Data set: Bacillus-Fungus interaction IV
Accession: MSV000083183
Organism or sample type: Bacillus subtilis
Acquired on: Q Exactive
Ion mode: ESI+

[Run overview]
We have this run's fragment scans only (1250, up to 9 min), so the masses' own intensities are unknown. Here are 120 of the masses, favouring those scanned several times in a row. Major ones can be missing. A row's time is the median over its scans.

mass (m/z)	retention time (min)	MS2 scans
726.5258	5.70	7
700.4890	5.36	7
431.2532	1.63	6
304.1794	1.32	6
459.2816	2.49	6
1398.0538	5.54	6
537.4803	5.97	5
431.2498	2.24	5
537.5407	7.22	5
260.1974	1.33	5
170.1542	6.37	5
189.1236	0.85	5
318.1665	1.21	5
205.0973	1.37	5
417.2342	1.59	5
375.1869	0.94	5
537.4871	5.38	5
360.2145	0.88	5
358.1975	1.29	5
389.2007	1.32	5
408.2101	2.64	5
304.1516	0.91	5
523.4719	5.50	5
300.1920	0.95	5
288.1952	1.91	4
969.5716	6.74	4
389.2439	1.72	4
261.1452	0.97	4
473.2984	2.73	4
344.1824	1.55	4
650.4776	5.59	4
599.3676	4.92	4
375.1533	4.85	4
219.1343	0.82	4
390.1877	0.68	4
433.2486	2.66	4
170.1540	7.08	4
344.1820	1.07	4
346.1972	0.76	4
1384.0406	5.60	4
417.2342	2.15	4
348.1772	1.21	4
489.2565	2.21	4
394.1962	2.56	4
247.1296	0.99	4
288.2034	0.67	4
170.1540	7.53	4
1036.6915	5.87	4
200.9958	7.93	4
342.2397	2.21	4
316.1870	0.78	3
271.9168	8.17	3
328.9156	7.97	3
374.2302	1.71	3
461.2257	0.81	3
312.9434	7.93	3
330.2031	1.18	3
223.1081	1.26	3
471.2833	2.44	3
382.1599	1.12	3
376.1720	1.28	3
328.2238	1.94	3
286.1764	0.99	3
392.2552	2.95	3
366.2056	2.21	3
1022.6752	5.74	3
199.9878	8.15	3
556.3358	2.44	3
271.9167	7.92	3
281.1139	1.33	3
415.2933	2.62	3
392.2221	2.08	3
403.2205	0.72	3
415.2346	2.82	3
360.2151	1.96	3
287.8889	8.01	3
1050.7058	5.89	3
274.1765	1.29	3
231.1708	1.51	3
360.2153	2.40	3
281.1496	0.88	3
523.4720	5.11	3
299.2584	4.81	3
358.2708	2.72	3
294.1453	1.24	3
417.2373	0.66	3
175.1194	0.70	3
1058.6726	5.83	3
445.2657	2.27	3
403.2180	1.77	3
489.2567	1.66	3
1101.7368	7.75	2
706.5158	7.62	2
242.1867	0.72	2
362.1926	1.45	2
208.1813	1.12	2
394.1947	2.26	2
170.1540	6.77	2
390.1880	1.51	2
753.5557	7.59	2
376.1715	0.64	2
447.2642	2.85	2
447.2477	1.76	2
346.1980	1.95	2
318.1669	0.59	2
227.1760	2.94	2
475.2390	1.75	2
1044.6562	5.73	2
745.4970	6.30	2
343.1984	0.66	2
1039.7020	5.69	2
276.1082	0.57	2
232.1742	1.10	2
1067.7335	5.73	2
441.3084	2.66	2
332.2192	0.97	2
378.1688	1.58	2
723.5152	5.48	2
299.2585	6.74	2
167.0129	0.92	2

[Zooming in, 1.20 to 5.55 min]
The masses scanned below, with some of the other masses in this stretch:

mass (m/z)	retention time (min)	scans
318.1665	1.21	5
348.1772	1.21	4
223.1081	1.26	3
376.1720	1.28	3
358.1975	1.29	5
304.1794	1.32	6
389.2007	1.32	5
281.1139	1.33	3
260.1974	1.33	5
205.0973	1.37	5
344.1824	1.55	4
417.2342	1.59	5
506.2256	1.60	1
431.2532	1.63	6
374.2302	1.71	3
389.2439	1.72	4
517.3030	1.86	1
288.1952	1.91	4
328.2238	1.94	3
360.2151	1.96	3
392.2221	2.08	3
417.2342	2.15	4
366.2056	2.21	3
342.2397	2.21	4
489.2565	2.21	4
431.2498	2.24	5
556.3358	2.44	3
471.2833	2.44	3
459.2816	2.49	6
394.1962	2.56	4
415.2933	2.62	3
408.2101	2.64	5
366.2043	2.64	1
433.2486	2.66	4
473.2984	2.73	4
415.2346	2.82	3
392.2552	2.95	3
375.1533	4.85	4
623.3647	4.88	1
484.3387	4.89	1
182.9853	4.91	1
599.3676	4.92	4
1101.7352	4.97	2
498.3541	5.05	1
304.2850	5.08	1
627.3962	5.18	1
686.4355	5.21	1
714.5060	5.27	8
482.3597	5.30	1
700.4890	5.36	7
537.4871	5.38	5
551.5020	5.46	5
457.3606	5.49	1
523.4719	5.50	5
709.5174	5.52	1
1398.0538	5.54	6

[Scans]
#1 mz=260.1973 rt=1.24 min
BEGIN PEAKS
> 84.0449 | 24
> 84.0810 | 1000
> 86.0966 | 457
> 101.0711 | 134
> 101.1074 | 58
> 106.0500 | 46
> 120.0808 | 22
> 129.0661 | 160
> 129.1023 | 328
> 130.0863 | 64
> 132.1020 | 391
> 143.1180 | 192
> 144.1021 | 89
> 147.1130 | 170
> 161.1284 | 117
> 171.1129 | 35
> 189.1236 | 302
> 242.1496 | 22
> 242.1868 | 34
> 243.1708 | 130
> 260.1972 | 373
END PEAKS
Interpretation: Formula C12H25N3O3, ion [M+H]+. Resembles H-Lys-Leu-OH (CC(C)CC(NC(=O)C(N)CCCCN)C(=O)O) but not peak for peak; possibly an isomer. The isomer isoleucyl-lysine (CCC(C)C(N)C(=O)NC(CCCCN)C(=O)O) fits about as well. Class: Organic acids and derivatives > Carboxylic acids and derivatives.
Peaks:
- 84.0449 C4H6NO+ (C8H20N2O2 lost)
- 84.0810 C5H10N+ (C7H16N2O3 lost)
- 86.0966 C5H12N+ (C7H14N2O3 lost)
- 101.1074 C5H13N2+ (C7H13NO3 lost)
- 120.0808 C8H10N+
- 129.1023 C6H13N2O+ (C6H13NO2 lost)
- 130.0863 C6H12NO2+ (C6H14N2O lost)
- 132.1020 C6H14NO2+ (C6H12N2O lost)
- 143.1180 C7H15N2O+ (C5H11NO2 lost)
- 147.1130 C6H15N2O2+ (C6H11NO lost)
- 242.1868 C12H24N3O2+ (H2O lost)
- 243.1708 C12H23N2O3+ (NH3 lost)
- 260.1972 C12H26N3O3+ (precursor)

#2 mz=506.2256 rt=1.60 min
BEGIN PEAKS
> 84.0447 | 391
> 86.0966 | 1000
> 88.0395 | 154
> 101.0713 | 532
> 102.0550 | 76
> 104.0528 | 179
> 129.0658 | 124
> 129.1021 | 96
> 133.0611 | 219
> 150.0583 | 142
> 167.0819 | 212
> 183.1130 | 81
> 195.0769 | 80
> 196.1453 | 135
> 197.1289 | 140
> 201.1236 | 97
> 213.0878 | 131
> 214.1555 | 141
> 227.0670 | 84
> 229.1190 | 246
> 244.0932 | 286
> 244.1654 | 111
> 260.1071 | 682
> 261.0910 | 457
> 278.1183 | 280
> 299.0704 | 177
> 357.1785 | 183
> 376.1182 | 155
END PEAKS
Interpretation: Fragments with one fitting formula: 167.0819 C8H11N2O2+, 129.0658 C5H9N2O2+, 102.0550 C4H8NO2+, 101.0713 C4H9N2O+, 88.0395 C3H6NO2+, 86.0966 C5H12N+, 84.0447 C4H6NO+. Tentative formulas, best first: C23H32N5O8+, score 0.09.

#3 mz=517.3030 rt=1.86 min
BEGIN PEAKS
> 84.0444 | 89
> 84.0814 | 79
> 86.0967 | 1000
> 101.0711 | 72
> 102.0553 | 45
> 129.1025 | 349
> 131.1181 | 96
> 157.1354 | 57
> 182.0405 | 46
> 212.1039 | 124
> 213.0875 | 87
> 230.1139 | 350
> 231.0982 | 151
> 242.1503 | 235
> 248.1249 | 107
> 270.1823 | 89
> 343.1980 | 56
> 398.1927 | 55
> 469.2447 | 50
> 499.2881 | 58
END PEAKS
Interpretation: Fragments with one fitting formula: 131.1181 C6H15N2O+, 129.1025 C6H13N2O+, 101.0711 C4H9N2O+, 86.0967 C5H12N+, 84.0814 C5H10N+, 84.0444 C4H6NO+. Tentative formulas, best first: C27H41N4O6+, score 0.12.

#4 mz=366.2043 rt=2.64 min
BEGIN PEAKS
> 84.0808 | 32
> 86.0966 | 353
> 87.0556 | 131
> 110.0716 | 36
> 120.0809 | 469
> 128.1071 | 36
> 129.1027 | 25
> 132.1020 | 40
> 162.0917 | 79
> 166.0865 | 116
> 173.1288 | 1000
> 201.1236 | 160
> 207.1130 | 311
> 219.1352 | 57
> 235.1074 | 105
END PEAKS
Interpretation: [M+H]+ of C18H27N3O5; a weak lead is Ser-Leu-Phe, CC(C)CC(NC(=O)C(N)CO)C(=O)NC(Cc1ccccc1)C(=O)O or something close to it. Likely class: Polypeptides.
Structure candidates for C18H27N3O5 [M+H]+, most likely first:
- Ser-Leu-Phe, CC(C)CC(NC(=O)C(N)CO)C(=O)NC(Cc1ccccc1)C(=O)O 0.26
- Ser-Ile-Phe, CCC(C)C(NC(=O)C(N)CO)C(=O)NC(Cc1ccccc1)C(=O)O 0.07
- other 0.67
Peaks:
- 86.0966 C5H12N+
- 87.0556 C3H7N2O+
- 120.0809 C8H10N+
- 132.1020 C6H14NO2+
- 162.0917 C10H12NO+
- 166.0865 C9H12NO2+
- 173.1288 C8H17N2O2+ (C10H11NO3 lost)
- 201.1236 C9H17N2O3+ (C9H11NO2 lost)
- 207.1130 C11H15N2O2+ (C7H13NO3 lost)
- 219.1352 C9H19N2O4+ (C9H9NO lost)
- 235.1074 C12H15N2O3+ (C6H13NO2 lost)

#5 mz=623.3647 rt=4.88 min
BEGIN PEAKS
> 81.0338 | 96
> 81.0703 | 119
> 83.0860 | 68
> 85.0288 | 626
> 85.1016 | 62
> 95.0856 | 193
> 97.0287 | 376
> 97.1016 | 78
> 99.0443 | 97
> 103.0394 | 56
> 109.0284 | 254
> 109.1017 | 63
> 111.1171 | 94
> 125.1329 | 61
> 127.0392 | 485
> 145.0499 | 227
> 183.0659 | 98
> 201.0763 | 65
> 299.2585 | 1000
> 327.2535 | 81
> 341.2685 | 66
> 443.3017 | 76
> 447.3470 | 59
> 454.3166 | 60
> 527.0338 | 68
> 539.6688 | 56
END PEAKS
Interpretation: Tentative composition C30H55O13+.
Peaks:
- 81.0338 C5H5O+
- 81.0703 C6H9+
- 83.0860 C6H11+
- 85.0288 C4H5O2+
- 85.1016 C6H13+
- 95.0856 C7H11+
- 97.0287 C5H5O2+
- 97.1016 C7H13+
- 99.0443 C5H7O2+
- 103.0394 C4H7O3+
- 109.0284 C6H5O2+
- 109.1017 C8H13+
- 111.1171 C8H15+
- 125.1329 C9H17+
- 127.0392 C6H7O3+
- 145.0499 C6H9O4+
- 183.0659 C9H11O4+
- 201.0763 C9H13O5+
- 299.2585 C18H35O3+
- 327.2535 C19H35O4+
- 341.2685 C20H37O4+
- 443.3017 C24H43O7+ (C6H12O6 lost)
- 447.3470 C28H47O4+

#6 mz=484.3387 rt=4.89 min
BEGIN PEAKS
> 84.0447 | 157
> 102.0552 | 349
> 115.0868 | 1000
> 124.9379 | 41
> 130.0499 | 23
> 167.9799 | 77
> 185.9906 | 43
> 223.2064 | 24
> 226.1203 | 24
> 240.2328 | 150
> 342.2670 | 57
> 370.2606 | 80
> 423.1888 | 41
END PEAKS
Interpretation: C25H46N3O6+; most likely C25H45N3O6 as [M+H]+. No structure assigned.
Peaks:
- 84.0447 C4H6NO+
- 102.0552 C4H8NO2+
- 115.0868 C5H11N2O+
- 240.2328 C15H30NO+
- 370.2606 C20H36NO5+ (C5H10N2O lost)

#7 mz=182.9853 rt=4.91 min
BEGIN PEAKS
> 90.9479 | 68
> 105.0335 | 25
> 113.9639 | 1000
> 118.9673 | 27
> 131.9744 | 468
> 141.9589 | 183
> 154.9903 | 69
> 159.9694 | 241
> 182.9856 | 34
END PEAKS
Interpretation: Likely inorganic or metal-containing ion.

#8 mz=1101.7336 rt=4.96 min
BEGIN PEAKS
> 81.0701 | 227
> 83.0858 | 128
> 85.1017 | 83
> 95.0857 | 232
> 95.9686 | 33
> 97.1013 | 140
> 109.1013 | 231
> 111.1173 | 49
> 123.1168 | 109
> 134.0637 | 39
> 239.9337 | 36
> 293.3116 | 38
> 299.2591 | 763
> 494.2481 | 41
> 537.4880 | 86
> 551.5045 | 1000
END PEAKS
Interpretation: Fragments with one fitting formula: 123.1168 C9H15+, 109.1013 C8H13+, 97.1013 C7H13+, 95.0857 C7H11+, 85.1017 C6H13+, 83.0858 C6H11+, 81.0701 C6H9+.

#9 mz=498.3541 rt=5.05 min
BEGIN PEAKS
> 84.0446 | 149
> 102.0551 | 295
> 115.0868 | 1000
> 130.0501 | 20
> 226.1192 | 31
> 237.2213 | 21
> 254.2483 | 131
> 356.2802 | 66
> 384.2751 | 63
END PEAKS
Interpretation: C26H48N3O6+; most likely C26H47N3O6 as [M+H]+. No structure assigned.
Peaks:
- 84.0446 C4H6NO+
- 102.0551 C4H8NO2+
- 115.0868 C5H11N2O+
- 254.2483 C16H32NO+
- 356.2802 C20H38NO4+ (C6H10N2O2 lost)
- 384.2751 C21H38NO5+ (C5H10N2O lost)

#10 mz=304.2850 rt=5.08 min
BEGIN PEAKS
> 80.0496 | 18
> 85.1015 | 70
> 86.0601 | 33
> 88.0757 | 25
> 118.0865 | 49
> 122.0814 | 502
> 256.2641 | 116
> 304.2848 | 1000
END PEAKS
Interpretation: [M+H]+ of C17H37NO3; a weak lead is N,N-bis(2-hydroxyethyl)tridecan-1-amine oxide, CCCCCCCCCCCCC[N+]([O-])(CCO)CCO or something close to it. Likely class: Organonitrogen compounds.
Peaks:
- 85.1015 C6H13+
- 86.0601 C4H8NO+
- 88.0757 C4H10NO+
- 118.0865 C5H12NO2+ (C12H26O lost)
- 122.0814 C4H12NO3+ (C13H26 lost)
- 256.2641 C16H34NO+ (CH4O2 lost)
- 304.2848 C17H38NO3+ (precursor)

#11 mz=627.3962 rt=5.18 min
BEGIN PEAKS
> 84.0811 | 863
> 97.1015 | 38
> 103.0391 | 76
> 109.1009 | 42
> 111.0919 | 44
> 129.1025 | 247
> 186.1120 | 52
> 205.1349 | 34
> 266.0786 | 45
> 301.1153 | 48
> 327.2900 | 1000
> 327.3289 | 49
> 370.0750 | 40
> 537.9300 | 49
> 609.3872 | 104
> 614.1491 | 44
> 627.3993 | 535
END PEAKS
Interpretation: Precursor loses H2O to 609.3872. Fragments with one fitting formula: 129.1025 C6H13N2O+, 103.0391 C4H7O3+, 84.0811 C5H10N+. Tentative formulas, best first: C29H60N2O10P+, score 0.22.

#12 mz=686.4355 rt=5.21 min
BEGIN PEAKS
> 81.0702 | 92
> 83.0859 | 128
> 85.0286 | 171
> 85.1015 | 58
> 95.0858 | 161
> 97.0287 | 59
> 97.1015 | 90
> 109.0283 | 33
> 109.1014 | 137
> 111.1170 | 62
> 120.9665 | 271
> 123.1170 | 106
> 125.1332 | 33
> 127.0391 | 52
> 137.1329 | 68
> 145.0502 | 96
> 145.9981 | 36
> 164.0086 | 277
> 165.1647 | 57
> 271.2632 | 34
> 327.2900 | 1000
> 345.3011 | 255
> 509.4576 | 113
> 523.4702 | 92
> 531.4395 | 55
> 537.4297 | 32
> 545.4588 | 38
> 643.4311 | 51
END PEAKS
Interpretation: Tentative composition C32H64NO14+.
Peaks:
- 81.0702 C6H9+
- 83.0859 C6H11+
- 85.0286 C4H5O2+
- 85.1015 C6H13+
- 95.0858 C7H11+
- 97.0287 C5H5O2+
- 97.1015 C7H13+
- 109.1014 C8H13+
- 111.1170 C8H15+
- 123.1170 C9H15+
- 127.0391 C6H7O3+
- 137.1329 C10H17+
- 145.0502 C6H9O4+
- 165.1647 C12H21+
- 327.2900 C20H39O3+
- 345.3011 C20H41O4+

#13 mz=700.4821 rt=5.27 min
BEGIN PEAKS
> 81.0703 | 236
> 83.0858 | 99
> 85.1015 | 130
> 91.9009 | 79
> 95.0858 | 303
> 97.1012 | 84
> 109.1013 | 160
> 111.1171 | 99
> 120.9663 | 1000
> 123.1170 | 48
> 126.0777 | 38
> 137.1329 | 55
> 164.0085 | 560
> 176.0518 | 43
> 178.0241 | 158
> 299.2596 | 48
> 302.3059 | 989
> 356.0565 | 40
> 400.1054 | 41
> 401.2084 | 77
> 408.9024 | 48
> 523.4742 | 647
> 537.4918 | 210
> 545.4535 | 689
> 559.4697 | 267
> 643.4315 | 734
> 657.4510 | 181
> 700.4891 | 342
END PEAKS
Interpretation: Fragments with one fitting formula: 137.1329 C10H17+, 111.1171 C8H15+, 109.1013 C8H13+, 97.1012 C7H13+, 95.0858 C7H11+, 85.1015 C6H13+, 83.0858 C6H11+, 81.0703 C6H9+.

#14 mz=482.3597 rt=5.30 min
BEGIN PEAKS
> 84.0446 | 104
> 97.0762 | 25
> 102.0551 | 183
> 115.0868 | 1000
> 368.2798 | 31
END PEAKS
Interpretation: C26H48N3O5+; most likely C26H47N3O5 as [M+H]+. No structure assigned. Likely class: Carboxylic acids and derivatives.
Structure candidates for C26H47N3O5 [M+H]+, most likely first:
- CCCCCCCCCCCCCCCC(=O)NC(CCC(=O)O)C(=O)NC1CCCNC1=O (in silico) 0.13
- other 0.87
Peaks:
- 84.0446 C4H6NO+
- 102.0551 C4H8NO2+
- 115.0868 C5H11N2O+

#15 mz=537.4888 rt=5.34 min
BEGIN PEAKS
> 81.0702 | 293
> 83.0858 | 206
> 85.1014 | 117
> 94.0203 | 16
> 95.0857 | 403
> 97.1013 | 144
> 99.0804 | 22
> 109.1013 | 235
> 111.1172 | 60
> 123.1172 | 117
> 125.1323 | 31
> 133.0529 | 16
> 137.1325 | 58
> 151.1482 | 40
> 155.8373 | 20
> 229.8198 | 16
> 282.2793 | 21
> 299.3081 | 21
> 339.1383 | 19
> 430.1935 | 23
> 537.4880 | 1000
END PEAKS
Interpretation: Tentative formulas, best first: C34H65O4+, score 0.78. Under C34H65O4+: fragments: 151.1482 C11H19+, 137.1325 C10H17+, 125.1323 C9H17+, 123.1172 C9H15+, 111.1172 C8H15+, 109.1013 C8H13+, 99.0804 C6H11O+, 97.1013 C7H13+, 95.0857 C7H11+, 85.1014 C6H13+, 83.0858 C6H11+, 81.0702 C6H9+.

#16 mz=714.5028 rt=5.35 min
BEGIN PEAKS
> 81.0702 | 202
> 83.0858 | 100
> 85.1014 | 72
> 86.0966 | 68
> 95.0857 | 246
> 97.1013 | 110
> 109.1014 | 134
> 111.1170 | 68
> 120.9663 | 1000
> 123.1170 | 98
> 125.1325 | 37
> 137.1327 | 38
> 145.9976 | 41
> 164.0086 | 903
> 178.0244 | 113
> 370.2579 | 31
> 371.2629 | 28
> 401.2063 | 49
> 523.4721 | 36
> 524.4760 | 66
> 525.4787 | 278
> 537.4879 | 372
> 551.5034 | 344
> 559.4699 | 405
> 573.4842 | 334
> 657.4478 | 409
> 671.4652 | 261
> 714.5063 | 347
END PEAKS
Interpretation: The ion is C37H74NNaO8P+. Likely class: Glycerophospholipids.
Peaks:
- 81.0702 C6H9+
- 83.0858 C6H11+
- 85.1014 C6H13+
- 86.0966 C5H12N+
- 95.0857 C7H11+
- 97.1013 C7H13+
- 109.1014 C8H13+
- 111.1170 C8H15+
- 123.1170 C9H15+
- 145.9976 C2H6NNaO3P+
- 164.0086 C2H8NNaO4P+
- 178.0244 C3H10NNaO4P+
- 401.2063 C18H35NaO6P+
- 573.4842 C35H66NaO4+ (C2H8NO4P lost)
- 657.4478 C34H67NaO8P+ (C3H7N lost)
- 671.4652 C35H69NaO8P+ (C2H5N lost)
- 714.5063 C37H74NNaO8P+ (precursor)

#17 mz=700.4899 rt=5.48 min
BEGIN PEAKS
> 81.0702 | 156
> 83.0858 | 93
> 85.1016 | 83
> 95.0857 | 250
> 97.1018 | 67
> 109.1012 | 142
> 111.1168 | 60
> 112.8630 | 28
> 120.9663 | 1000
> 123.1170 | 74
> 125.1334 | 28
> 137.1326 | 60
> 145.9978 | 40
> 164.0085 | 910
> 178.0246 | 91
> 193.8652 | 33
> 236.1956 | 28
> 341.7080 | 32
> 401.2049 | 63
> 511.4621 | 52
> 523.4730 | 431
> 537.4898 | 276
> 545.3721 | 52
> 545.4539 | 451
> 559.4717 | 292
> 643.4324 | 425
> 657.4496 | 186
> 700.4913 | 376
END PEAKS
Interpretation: The ion is C36H72NNaO8P+.
Peaks:
- 81.0702 C6H9+
- 83.0858 C6H11+
- 85.1016 C6H13+
- 95.0857 C7H11+
- 97.1018 C7H13+
- 109.1012 C8H13+
- 111.1168 C8H15+
- 123.1170 C9H15+
- 137.1326 C10H17+
- 164.0085 C2H8NNaO4P+
- 178.0246 C3H10NNaO4P+
- 401.2049 C18H35NaO6P+
- 537.4898 C34H65O4+ (C2H7NNaO4P lost)
- 545.4539 C33H62NaO4+ (C3H10NO4P lost)
- 559.4717 C34H64NaO4+ (C2H8NO4P lost)
- 643.4324 C33H65NaO8P+ (C3H7N lost)
- 657.4496 C34H67NaO8P+ (C2H5N lost)
- 700.4913 C36H72NNaO8P+ (precursor)

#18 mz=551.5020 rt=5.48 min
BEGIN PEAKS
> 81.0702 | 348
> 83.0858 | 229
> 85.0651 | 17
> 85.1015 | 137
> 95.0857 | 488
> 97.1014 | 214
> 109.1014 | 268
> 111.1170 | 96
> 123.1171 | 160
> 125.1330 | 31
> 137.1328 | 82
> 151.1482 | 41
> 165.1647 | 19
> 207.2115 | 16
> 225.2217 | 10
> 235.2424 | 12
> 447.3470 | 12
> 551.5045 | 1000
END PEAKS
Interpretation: Tentative composition C35H67O4+. Likely class: Glycerolipids.
Peaks:
- 81.0702 C6H9+
- 83.0858 C6H11+
- 85.1015 C6H13+
- 95.0857 C7H11+
- 97.1014 C7H13+
- 109.1014 C8H13+
- 111.1170 C8H15+
- 123.1171 C9H15+
- 125.1330 C9H17+
- 137.1328 C10H17+
- 151.1482 C11H19+
- 551.5045 C35H67O4+ (precursor)

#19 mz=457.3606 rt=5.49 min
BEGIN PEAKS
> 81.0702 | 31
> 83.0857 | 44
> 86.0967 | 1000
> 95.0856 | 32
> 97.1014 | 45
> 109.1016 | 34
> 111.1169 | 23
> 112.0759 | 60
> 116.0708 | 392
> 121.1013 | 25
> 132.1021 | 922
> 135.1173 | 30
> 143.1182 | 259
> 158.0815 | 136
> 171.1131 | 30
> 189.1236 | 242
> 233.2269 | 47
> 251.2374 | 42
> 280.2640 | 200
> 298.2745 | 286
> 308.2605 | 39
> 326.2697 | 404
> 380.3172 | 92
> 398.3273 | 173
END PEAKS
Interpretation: Fragments with one fitting formula: 158.0815 C7H12NO3+, 143.1182 C7H15N2O+, 132.1021 C6H14NO2+, 116.0708 C5H10NO2+, 112.0759 C6H10NO+, 86.0967 C5H12N+.

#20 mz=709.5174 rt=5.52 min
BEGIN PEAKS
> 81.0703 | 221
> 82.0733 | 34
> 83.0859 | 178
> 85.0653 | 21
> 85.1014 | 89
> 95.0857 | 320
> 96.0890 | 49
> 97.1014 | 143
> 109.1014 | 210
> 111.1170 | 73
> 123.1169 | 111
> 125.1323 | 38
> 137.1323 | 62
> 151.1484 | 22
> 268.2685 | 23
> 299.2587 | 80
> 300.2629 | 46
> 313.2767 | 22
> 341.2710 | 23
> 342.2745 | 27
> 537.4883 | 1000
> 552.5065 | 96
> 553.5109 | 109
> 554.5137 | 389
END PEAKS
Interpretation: Fragments with one fitting formula: 137.1323 C10H17+, 123.1169 C9H15+, 111.1170 C8H15+, 109.1014 C8H13+, 97.1014 C7H13+, 95.0857 C7H11+, 85.1014 C6H13+, 83.0859 C6H11+, 81.0703 C6H9+.

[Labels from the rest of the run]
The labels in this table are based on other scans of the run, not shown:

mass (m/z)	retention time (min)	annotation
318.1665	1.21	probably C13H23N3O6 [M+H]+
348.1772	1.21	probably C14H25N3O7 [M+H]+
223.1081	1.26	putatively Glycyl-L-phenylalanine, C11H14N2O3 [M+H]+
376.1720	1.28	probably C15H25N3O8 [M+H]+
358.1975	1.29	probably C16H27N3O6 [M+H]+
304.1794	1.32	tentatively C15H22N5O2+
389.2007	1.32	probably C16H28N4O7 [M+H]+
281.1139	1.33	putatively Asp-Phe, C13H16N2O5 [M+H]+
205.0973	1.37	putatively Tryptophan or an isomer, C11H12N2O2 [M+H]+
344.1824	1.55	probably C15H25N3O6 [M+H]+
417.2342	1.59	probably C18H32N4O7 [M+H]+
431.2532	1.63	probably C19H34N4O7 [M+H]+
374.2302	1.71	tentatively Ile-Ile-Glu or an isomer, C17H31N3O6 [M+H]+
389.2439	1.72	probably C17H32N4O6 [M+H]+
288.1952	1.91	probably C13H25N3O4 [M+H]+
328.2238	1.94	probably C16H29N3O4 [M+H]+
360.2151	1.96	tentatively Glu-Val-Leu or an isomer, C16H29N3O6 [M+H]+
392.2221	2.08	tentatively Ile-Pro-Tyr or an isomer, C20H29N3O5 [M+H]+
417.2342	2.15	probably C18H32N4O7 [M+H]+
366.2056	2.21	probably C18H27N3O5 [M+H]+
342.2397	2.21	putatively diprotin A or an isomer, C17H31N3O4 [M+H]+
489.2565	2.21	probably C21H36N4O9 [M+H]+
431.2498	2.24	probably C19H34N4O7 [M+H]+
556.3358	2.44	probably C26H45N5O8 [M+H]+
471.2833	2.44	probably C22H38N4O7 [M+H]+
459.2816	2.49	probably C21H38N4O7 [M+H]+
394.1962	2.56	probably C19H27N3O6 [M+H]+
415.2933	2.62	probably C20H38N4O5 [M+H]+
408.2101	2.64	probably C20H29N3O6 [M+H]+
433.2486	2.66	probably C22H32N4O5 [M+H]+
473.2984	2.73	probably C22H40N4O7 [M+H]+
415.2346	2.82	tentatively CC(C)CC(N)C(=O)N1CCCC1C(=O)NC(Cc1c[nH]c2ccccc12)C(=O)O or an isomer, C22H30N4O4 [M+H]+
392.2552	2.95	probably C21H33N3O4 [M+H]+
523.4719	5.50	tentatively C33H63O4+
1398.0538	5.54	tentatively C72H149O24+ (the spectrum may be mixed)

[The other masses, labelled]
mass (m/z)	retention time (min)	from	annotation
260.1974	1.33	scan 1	tentatively H-Lys-Leu-OH or an isomer, C12H25N3O3 [M+H]+
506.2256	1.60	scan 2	unlabelled
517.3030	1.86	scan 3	unlabelled
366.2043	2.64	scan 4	tentatively Ser-Leu-Phe or an isomer, C18H27N3O5 [M+H]+
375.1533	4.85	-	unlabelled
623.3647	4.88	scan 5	tentatively C30H55O13+
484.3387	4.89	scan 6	probably C25H45N3O6 [M+H]+
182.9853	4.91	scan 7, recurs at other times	probably an inorganic or metal-containing ion (perhaps background, or a peak's tail)
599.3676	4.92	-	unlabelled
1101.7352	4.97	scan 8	unlabelled
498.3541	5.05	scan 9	probably C26H47N3O6 [M+H]+
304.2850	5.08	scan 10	tentatively N,N-bis(2-hydroxyethyl)tridecan-1-amine oxide or an isomer, C17H37NO3 [M+H]+, usually a lab contaminant
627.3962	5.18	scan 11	unlabelled
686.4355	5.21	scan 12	tentatively C32H64NO14+
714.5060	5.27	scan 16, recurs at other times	C37H74NNaO8P+ (perhaps background, or a peak's tail)
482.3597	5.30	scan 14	probably C26H47N3O5 [M+H]+
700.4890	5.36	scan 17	C36H72NNaO8P+
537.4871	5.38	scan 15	unlabelled
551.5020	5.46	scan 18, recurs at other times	tentatively C35H67O4+ (perhaps background, or a peak's tail)
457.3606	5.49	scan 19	unlabelled
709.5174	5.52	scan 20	unlabelled